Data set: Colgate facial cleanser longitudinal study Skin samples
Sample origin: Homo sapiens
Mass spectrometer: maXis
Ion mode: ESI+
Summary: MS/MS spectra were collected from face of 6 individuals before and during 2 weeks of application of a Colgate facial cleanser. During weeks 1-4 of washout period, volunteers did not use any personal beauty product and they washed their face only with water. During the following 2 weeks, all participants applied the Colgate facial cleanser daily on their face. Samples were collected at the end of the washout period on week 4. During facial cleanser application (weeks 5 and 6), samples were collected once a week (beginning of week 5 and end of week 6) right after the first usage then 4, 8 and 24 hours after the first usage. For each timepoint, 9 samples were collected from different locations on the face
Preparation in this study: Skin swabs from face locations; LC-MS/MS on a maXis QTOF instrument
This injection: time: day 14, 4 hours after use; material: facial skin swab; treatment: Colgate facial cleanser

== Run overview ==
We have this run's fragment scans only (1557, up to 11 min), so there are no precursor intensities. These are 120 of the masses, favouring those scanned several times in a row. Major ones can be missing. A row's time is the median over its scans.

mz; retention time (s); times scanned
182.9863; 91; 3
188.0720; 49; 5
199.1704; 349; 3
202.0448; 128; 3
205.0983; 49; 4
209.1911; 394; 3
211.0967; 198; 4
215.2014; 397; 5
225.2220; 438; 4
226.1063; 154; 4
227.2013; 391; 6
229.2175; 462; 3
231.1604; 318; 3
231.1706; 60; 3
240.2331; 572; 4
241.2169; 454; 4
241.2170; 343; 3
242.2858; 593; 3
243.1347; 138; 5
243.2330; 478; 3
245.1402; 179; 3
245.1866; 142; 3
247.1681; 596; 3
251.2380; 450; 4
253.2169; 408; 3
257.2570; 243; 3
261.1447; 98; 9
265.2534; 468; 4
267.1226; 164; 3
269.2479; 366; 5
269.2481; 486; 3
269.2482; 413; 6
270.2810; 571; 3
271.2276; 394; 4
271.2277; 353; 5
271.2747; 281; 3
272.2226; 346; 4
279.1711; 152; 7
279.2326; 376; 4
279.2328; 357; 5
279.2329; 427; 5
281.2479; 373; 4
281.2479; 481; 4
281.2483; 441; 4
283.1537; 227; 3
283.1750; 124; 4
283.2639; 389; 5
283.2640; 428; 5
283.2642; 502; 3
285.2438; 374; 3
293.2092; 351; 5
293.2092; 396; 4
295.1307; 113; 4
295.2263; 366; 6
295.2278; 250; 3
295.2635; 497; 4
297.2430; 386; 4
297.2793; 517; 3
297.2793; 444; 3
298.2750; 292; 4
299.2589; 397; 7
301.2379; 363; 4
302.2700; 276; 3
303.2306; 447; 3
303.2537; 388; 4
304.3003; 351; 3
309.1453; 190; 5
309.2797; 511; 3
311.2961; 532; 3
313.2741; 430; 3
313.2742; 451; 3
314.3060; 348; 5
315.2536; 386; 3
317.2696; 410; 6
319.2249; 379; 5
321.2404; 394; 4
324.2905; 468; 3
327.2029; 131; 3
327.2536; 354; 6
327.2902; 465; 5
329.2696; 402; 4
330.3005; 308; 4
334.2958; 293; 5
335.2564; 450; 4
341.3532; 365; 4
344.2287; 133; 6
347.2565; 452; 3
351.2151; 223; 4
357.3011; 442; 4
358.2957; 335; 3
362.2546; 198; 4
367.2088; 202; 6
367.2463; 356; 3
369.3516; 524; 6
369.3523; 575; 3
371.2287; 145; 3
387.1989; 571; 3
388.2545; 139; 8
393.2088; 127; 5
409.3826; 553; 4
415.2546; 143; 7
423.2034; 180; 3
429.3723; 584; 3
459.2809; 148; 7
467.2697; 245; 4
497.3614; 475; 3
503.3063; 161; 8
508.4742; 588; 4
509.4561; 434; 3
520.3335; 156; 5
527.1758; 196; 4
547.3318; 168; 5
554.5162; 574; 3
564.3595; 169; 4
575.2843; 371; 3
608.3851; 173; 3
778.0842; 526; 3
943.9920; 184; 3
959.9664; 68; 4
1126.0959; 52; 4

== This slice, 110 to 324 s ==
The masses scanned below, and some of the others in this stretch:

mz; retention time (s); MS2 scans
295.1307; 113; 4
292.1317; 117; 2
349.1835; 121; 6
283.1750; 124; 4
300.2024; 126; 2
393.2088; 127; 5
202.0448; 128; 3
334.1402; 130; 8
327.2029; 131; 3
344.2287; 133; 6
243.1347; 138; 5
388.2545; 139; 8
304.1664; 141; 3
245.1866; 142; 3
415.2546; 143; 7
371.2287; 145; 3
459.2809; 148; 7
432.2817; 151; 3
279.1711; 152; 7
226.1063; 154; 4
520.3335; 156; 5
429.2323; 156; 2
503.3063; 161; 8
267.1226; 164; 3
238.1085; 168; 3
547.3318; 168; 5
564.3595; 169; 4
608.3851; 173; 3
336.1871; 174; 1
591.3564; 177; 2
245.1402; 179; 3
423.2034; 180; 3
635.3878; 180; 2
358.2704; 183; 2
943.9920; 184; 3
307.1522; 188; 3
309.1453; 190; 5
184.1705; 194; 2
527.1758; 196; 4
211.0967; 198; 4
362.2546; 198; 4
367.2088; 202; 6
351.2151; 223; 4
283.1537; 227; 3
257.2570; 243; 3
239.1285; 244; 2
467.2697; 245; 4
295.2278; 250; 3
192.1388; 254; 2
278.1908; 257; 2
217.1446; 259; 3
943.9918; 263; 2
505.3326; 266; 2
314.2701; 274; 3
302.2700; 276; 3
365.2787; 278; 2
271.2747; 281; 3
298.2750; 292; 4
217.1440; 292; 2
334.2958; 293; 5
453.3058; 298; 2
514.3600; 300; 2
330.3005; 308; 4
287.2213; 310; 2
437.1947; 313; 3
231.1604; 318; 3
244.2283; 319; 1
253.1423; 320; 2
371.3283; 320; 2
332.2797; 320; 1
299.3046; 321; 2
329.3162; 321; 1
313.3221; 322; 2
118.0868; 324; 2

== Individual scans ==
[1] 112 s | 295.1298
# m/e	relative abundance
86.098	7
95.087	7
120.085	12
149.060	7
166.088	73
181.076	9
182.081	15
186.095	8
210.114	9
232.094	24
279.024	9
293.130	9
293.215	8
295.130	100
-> Tentatively Glutamylphenylalanine, NC(CCC(=O)NC(Cc1ccccc1)C(=O)O)C(=O)O (C14H18N2O5, [M+H]+). Confidence 0.61.
Fragment ions:
  m/z 295.130 C14H19N2O5+ precursor
  m/z 210.114 C11H16NO3+
  m/z 182.081 C9H12NO3+
  m/z 166.088 C9H12NO2+
  m/z 149.060 C9H9O2+
  m/z 95.087 C7H11+
Possible structures for C14H18N2O5 [M+H]+ (probability):
  Glutamylphenylalanine, NC(CCC(=O)NC(Cc1ccccc1)C(=O)O)C(=O)O, p=61%
  none of these, p=39%

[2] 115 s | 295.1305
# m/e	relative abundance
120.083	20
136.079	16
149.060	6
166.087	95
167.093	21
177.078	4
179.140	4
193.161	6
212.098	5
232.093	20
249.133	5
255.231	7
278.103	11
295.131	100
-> Tentatively Glutamylphenylalanine, NC(CCC(=O)NC(Cc1ccccc1)C(=O)O)C(=O)O (C14H18N2O5, [M+H]+). Confidence 0.61. Likely class: Carboxylic acids and derivatives.
Fragment ions:
  m/z 295.131 C14H19N2O5+ precursor
  m/z 278.103 C14H16NO5+
  m/z 177.078 C7H13O5+
  m/z 167.093 C6H15O5+
  m/z 166.087 C9H12NO2+
  m/z 149.060 C9H9O2+
Possible structures for C14H18N2O5 [M+H]+ (probability):
  Glutamylphenylalanine, NC(CCC(=O)NC(Cc1ccccc1)C(=O)O)C(=O)O, p=61%
  4-amino-4-[(1-carboxy-2-phenylethyl)carbamoyl]butanoic acid, NC(CCC(=O)O)C(=O)NC(Cc1ccccc1)C(=O)O, p=4%
  none of these, p=35%

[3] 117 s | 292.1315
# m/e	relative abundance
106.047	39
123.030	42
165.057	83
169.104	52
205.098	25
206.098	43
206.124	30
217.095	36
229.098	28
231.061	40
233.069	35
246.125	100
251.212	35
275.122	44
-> Candidate ion formulas, none certain: C12H23NO5P+ 0.09. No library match.

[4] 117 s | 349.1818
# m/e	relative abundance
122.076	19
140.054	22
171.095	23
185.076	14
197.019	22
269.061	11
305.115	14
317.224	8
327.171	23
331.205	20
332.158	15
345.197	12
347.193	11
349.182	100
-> Best ion formula, uncertain: C18H23F2N4O+. A better scan would help confirm this.

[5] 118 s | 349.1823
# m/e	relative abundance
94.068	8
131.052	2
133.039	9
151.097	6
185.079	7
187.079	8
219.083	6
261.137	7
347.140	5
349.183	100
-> C18H23F2N4O+; most likely C18H22F2N4O as [M+H]+. No structure assigned. A better scan would help confirm this. Confidence 0.74.
Fragment ions:
  m/z 349.183 C18H23F2N4O+ precursor
  m/z 187.079 C7H9F2N4+
  m/z 94.068 C3H9FNO+

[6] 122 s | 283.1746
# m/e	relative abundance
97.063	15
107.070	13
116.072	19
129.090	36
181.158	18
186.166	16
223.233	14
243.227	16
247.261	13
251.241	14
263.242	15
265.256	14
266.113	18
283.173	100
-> By mass alone: 116.072 C5H10NO2+, 107.070 C4H11O3+. No formula scored well. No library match.

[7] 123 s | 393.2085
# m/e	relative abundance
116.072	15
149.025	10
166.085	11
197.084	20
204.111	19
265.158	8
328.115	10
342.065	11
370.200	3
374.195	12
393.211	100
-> The ion is C16H34NaO9+. This ion alone may not settle the call.

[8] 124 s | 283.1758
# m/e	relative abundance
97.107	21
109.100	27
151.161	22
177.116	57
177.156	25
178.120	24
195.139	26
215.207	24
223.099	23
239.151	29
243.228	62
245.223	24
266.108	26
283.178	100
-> The ion is C12H27O7+. A better scan would help confirm this. Much of the strong signal is not assigned to this ion.

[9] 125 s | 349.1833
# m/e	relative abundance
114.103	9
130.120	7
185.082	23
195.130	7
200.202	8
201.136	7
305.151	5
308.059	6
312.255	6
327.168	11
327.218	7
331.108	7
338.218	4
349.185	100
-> The ion is C14H30NaO8+. This ion alone may not settle the call.

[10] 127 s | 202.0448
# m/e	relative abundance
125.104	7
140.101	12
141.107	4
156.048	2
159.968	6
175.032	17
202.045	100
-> Best ion formula, uncertain: C10H8N3S+. A better scan would help confirm this.

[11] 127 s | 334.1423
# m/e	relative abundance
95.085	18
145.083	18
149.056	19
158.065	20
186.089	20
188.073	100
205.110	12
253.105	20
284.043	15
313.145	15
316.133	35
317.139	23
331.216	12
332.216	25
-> Precursor loses H2O to 316.133. Candidate ion formulas, none certain: C13H24N3O5S+ 0.10. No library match.

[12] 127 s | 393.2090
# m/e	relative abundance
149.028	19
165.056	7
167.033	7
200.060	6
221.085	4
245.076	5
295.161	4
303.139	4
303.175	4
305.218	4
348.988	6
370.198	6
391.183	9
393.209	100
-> The ion is C16H34NaO9+. This ion alone may not settle the call.

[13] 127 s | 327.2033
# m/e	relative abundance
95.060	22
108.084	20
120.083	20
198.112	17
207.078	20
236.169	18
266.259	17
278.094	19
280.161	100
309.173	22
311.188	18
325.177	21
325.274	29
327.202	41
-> Best ion formula, uncertain: C14H31O8+. A better scan would help confirm this. Much of the strong signal is not assigned to this ion.

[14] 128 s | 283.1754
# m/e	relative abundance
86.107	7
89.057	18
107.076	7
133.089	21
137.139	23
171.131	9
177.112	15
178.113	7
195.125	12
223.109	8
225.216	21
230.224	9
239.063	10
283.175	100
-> The ion is C12H27O7+. A better scan would help confirm this.

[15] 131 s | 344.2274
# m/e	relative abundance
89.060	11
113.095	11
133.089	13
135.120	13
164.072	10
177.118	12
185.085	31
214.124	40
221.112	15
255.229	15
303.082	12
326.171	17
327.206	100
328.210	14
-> Best ion formula, uncertain: C14H34NO8+. A better scan would help confirm this. Much of the strong signal is not assigned to this ion.

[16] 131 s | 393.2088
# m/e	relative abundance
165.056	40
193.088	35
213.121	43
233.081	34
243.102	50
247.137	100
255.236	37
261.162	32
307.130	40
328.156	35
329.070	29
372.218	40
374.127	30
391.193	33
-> Best ion formula, uncertain: C16H34NaO9+. This ion alone may not settle the call.

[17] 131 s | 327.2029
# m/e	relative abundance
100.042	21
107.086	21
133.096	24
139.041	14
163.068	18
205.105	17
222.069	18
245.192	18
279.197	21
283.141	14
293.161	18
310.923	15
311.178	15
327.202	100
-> Best ion formula, uncertain: C14H31O8+. A better scan would help confirm this. Much of the strong signal is not assigned to this ion.

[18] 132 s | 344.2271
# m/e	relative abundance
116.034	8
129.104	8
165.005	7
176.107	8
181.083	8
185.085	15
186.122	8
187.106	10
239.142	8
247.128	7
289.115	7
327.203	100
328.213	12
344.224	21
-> Tentatively heptaethylene glycol, OCCOCCOCCOCCOCCOCCOCCO (C14H30O8, [M+NH4]+). A better scan would help confirm this. Confidence 0.57.
Fragment ions:
  m/z 327.203 C14H31O8+
  m/z 176.107 C11H14NO+
Possible structures for C14H30O8 [M+NH4]+ (probability):
  heptaethylene glycol, OCCOCCOCCOCCOCCOCCOCCO, p=57%
  none of these, p=43%

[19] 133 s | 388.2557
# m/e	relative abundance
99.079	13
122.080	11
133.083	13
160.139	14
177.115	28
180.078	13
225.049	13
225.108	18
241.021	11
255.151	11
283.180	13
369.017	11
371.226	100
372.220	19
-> Best ion formula, uncertain: C20H35N3NaO3+. A better scan would help confirm this.

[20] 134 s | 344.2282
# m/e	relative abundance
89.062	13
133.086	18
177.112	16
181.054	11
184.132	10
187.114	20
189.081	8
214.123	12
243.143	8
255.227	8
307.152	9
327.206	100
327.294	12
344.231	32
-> Tentatively heptaethylene glycol, OCCOCCOCCOCCOCCOCCOCCO (C14H30O8, [M+NH4]+). A better scan would help confirm this. Confidence 0.57.
Fragment ions:
  m/z 344.231 C14H34NO8+ precursor
  m/z 327.206 C14H31O8+
  m/z 187.114 C13H15O+
  m/z 177.112 C8H17O4+
  m/z 133.086 C6H13O3+
Possible structures for C14H30O8 [M+NH4]+ (probability):
  heptaethylene glycol, OCCOCCOCCOCCOCCOCCOCCO, p=57%
  none of these, p=43%

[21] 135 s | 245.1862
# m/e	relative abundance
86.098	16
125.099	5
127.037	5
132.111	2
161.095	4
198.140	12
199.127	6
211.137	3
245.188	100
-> The ion is C12H25N2O3+. A better scan would help confirm this.

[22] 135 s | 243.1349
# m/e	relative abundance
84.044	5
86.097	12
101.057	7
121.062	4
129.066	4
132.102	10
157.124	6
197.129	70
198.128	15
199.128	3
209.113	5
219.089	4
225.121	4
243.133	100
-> Tentatively Pyroglutamylleucine, CC(C)CC(NC(=O)C1CCC(=O)N1)C(=O)O or a related isomer (C11H18N2O4, [M+H]+). Confidence 0.51.
Fragment ions:
  m/z 243.133 C11H19N2O4+ precursor
  m/z 197.129 C10H17N2O2+
  m/z 157.124 C9H17O2+
  m/z 132.102 C6H14NO2+
  m/z 129.066 C5H9N2O2+
  m/z 121.062 C3H9N2O3+
  m/z 86.097 C5H12N+
  m/z 84.044 C4H6NO+
Possible structures for C11H18N2O4 [M+H]+ (probability):
  Pyroglutamylleucine, CC(C)CC(NC(=O)C1CCC(=O)N1)C(=O)O, p=43%
  PyroglutamylIsoleucine, CCC(C)C(NC(=O)C1CCC(=O)N1)C(=O)O, p=9%
  none of these, p=48%

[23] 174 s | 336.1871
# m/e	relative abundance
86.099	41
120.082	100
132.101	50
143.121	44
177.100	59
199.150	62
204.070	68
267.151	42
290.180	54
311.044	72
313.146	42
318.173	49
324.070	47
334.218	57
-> By mass alone: 120.082 C8H10N+. Often a marker: 120.082 (phenylalanine immonium); isomers are possible. No formula scored well. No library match.

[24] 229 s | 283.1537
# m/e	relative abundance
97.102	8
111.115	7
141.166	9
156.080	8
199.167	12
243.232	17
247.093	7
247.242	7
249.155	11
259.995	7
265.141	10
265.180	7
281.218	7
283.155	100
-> Best ion formula, uncertain: C15H23O5+. This spectrum alone may not be enough to confirm it.

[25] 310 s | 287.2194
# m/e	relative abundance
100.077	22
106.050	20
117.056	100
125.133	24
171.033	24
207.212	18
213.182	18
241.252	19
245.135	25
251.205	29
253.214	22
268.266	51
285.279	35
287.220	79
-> No formula scored well. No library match.

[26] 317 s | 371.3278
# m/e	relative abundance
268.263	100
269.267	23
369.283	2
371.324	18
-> Best ion formula, uncertain: C21H43N2O3+. Confidence 0.77.
Fragment ions:
  m/z 268.263 C17H34NO+

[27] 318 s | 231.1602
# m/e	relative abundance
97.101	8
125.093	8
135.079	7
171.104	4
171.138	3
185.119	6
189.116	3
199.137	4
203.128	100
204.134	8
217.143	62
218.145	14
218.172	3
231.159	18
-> Tentatively 9-O-ethyl 1-O-methyl nonanedioate, CCOC(=O)CCCCCCCC(=O)OC (C12H22O4, [M+H]+). Confidence 0.64.
Fragment ions:
  m/z 231.159 C12H23O4+ precursor
  m/z 217.143 C11H21O4+
  m/z 203.128 C10H19O4+
  m/z 185.119 C10H17O3+
  m/z 97.101 C7H13+
Possible structures for C12H22O4 [M+H]+ (probability):
  9-O-ethyl 1-O-methyl nonanedioate, CCOC(=O)CCCCCCCC(=O)OC, p=64%
  none of these, p=36%

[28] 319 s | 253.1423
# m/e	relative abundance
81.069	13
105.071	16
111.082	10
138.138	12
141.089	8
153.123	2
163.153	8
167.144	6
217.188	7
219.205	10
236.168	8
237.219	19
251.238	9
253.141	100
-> Appears at about the same time as scan 27, and the two masses fit one molecule, C12H22O4, as [M+H]+ there and [M+Na]+ here. That would make the ion C12H22NaO4+.

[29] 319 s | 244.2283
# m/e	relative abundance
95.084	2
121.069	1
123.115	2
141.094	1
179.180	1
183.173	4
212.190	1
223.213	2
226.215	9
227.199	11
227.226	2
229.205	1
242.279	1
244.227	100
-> The ion is C14H30NO2+. A better scan would help confirm this.

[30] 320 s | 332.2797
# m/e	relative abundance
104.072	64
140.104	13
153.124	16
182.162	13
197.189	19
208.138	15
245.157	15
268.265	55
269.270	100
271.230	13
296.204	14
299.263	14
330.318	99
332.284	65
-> Best ion formula, uncertain: C18H38NO4+. A better scan would help confirm this.

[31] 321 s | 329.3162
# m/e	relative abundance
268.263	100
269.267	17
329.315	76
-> The ion is C19H41N2O2+. A better scan would help confirm this.

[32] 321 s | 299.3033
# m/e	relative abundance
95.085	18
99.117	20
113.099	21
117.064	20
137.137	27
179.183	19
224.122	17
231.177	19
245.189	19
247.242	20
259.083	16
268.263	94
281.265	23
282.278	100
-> The ion is C18H39N2O+. A better scan would help confirm this.

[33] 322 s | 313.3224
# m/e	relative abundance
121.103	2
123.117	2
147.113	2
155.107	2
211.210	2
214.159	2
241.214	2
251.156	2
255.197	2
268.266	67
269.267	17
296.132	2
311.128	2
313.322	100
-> C19H41N2O+; most likely C19H40N2O as [M+H]+. No structure assigned. A better scan would help confirm this. Confidence 0.73.
Fragment ions:
  m/z 313.322 C19H41N2O+ precursor
  m/z 268.266 C17H34NO+
Possible structures for C19H40N2O [M+H]+ (probability):
  N-[3-(dimethylamino)propyl]tetradecanamide, CCCCCCCCCCCCCC(=O)NCCCN(C)C, p=10%
  none of these, p=90%

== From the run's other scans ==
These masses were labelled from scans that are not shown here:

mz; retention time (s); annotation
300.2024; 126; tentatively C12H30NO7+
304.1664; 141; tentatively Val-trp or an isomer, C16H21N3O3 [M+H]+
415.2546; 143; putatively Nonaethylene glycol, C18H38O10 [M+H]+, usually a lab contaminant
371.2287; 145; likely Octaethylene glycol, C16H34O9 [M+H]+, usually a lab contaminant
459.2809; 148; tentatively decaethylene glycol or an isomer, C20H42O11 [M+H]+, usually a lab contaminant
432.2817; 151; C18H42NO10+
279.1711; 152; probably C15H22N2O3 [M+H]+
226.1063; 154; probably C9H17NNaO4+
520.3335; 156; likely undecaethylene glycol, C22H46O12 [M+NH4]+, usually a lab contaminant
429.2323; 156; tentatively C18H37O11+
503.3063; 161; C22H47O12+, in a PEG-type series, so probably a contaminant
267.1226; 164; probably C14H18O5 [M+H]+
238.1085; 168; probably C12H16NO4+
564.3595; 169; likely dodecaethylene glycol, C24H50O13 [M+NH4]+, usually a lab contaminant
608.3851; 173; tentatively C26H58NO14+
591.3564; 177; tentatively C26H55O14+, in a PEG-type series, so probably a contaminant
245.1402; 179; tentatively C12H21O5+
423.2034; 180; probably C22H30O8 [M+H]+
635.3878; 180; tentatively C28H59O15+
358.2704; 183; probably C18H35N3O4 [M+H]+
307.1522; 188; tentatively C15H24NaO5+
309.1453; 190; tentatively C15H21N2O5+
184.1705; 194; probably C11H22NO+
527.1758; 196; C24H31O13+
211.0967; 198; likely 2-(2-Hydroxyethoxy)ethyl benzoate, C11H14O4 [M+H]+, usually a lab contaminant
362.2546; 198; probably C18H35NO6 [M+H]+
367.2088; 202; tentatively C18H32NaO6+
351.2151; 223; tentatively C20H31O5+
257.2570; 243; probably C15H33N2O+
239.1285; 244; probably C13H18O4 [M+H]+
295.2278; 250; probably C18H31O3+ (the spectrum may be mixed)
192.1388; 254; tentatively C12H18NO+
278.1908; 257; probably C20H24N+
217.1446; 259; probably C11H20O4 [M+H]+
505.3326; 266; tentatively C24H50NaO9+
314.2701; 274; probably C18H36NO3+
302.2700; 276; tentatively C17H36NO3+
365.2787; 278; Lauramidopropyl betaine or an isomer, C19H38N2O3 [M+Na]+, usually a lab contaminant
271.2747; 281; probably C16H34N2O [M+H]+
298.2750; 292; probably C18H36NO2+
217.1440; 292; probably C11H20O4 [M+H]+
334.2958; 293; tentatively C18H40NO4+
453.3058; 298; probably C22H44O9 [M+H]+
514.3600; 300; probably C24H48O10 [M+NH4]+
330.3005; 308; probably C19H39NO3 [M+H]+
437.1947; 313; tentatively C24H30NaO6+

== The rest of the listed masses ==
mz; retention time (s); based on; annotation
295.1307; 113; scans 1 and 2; tentatively Glutamylphenylalanine, C14H18N2O5 [M+H]+
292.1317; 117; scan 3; unknown
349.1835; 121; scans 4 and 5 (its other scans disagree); probably C18H22F2N4O [M+H]+
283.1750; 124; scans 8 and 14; probably C12H27O7+ (the spectrum may be mixed), in a PEG-type series, so probably a contaminant
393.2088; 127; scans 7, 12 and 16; probably C16H34NaO9+
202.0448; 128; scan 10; tentatively C10H8N3S+
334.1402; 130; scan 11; unknown
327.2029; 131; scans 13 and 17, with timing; probably [M+H]+ of the molecule that gives 344.2287 (tentatively heptaethylene glycol), usually a lab contaminant
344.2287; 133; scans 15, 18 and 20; tentatively heptaethylene glycol, C14H30O8 [M+NH4]+, usually a lab contaminant
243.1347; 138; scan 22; tentatively Pyroglutamylleucine or an isomer, C11H18N2O4 [M+H]+
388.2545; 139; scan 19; tentatively C20H35N3NaO3+
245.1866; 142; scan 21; probably C12H25N2O3+
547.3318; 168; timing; probably [M+H]+ of the molecule that gives 564.3595 (likely dodecaethylene glycol), usually a lab contaminant
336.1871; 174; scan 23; unknown
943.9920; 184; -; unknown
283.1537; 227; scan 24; tentatively C15H23O5+
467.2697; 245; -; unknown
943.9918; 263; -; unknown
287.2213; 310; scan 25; unknown
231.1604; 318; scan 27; tentatively 9-O-ethyl 1-O-methyl nonanedioate, C12H22O4 [M+H]+
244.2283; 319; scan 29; probably C14H30NO2+
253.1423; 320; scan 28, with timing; probably [M+Na]+ of the molecule that gives 231.1604 (tentatively 9-O-ethyl 1-O-methyl nonanedioate)
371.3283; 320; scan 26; tentatively C21H43N2O3+
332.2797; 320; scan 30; tentatively C18H38NO4+
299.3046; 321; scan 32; probably C18H39N2O+
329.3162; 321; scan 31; probably C19H41N2O2+
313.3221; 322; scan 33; probably C19H40N2O [M+H]+
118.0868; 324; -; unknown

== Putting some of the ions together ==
- At 133 s, 2 masses probably come from one molecule, tentatively heptaethylene glycol (C14H30O8), usually a lab contaminant: 344.2287 [M+NH4]+ and 327.2029 [M+H]+.
- At 169 s, 2 masses probably come from one molecule, likely dodecaethylene glycol (C24H50O13), usually a lab contaminant: 564.3595 [M+NH4]+ and 547.3318 [M+H]+.
- At 318 s, 2 masses probably come from one molecule, tentatively 9-O-ethyl 1-O-methyl nonanedioate (C12H22O4): 231.1604 [M+H]+ and 253.1423 [M+Na]+.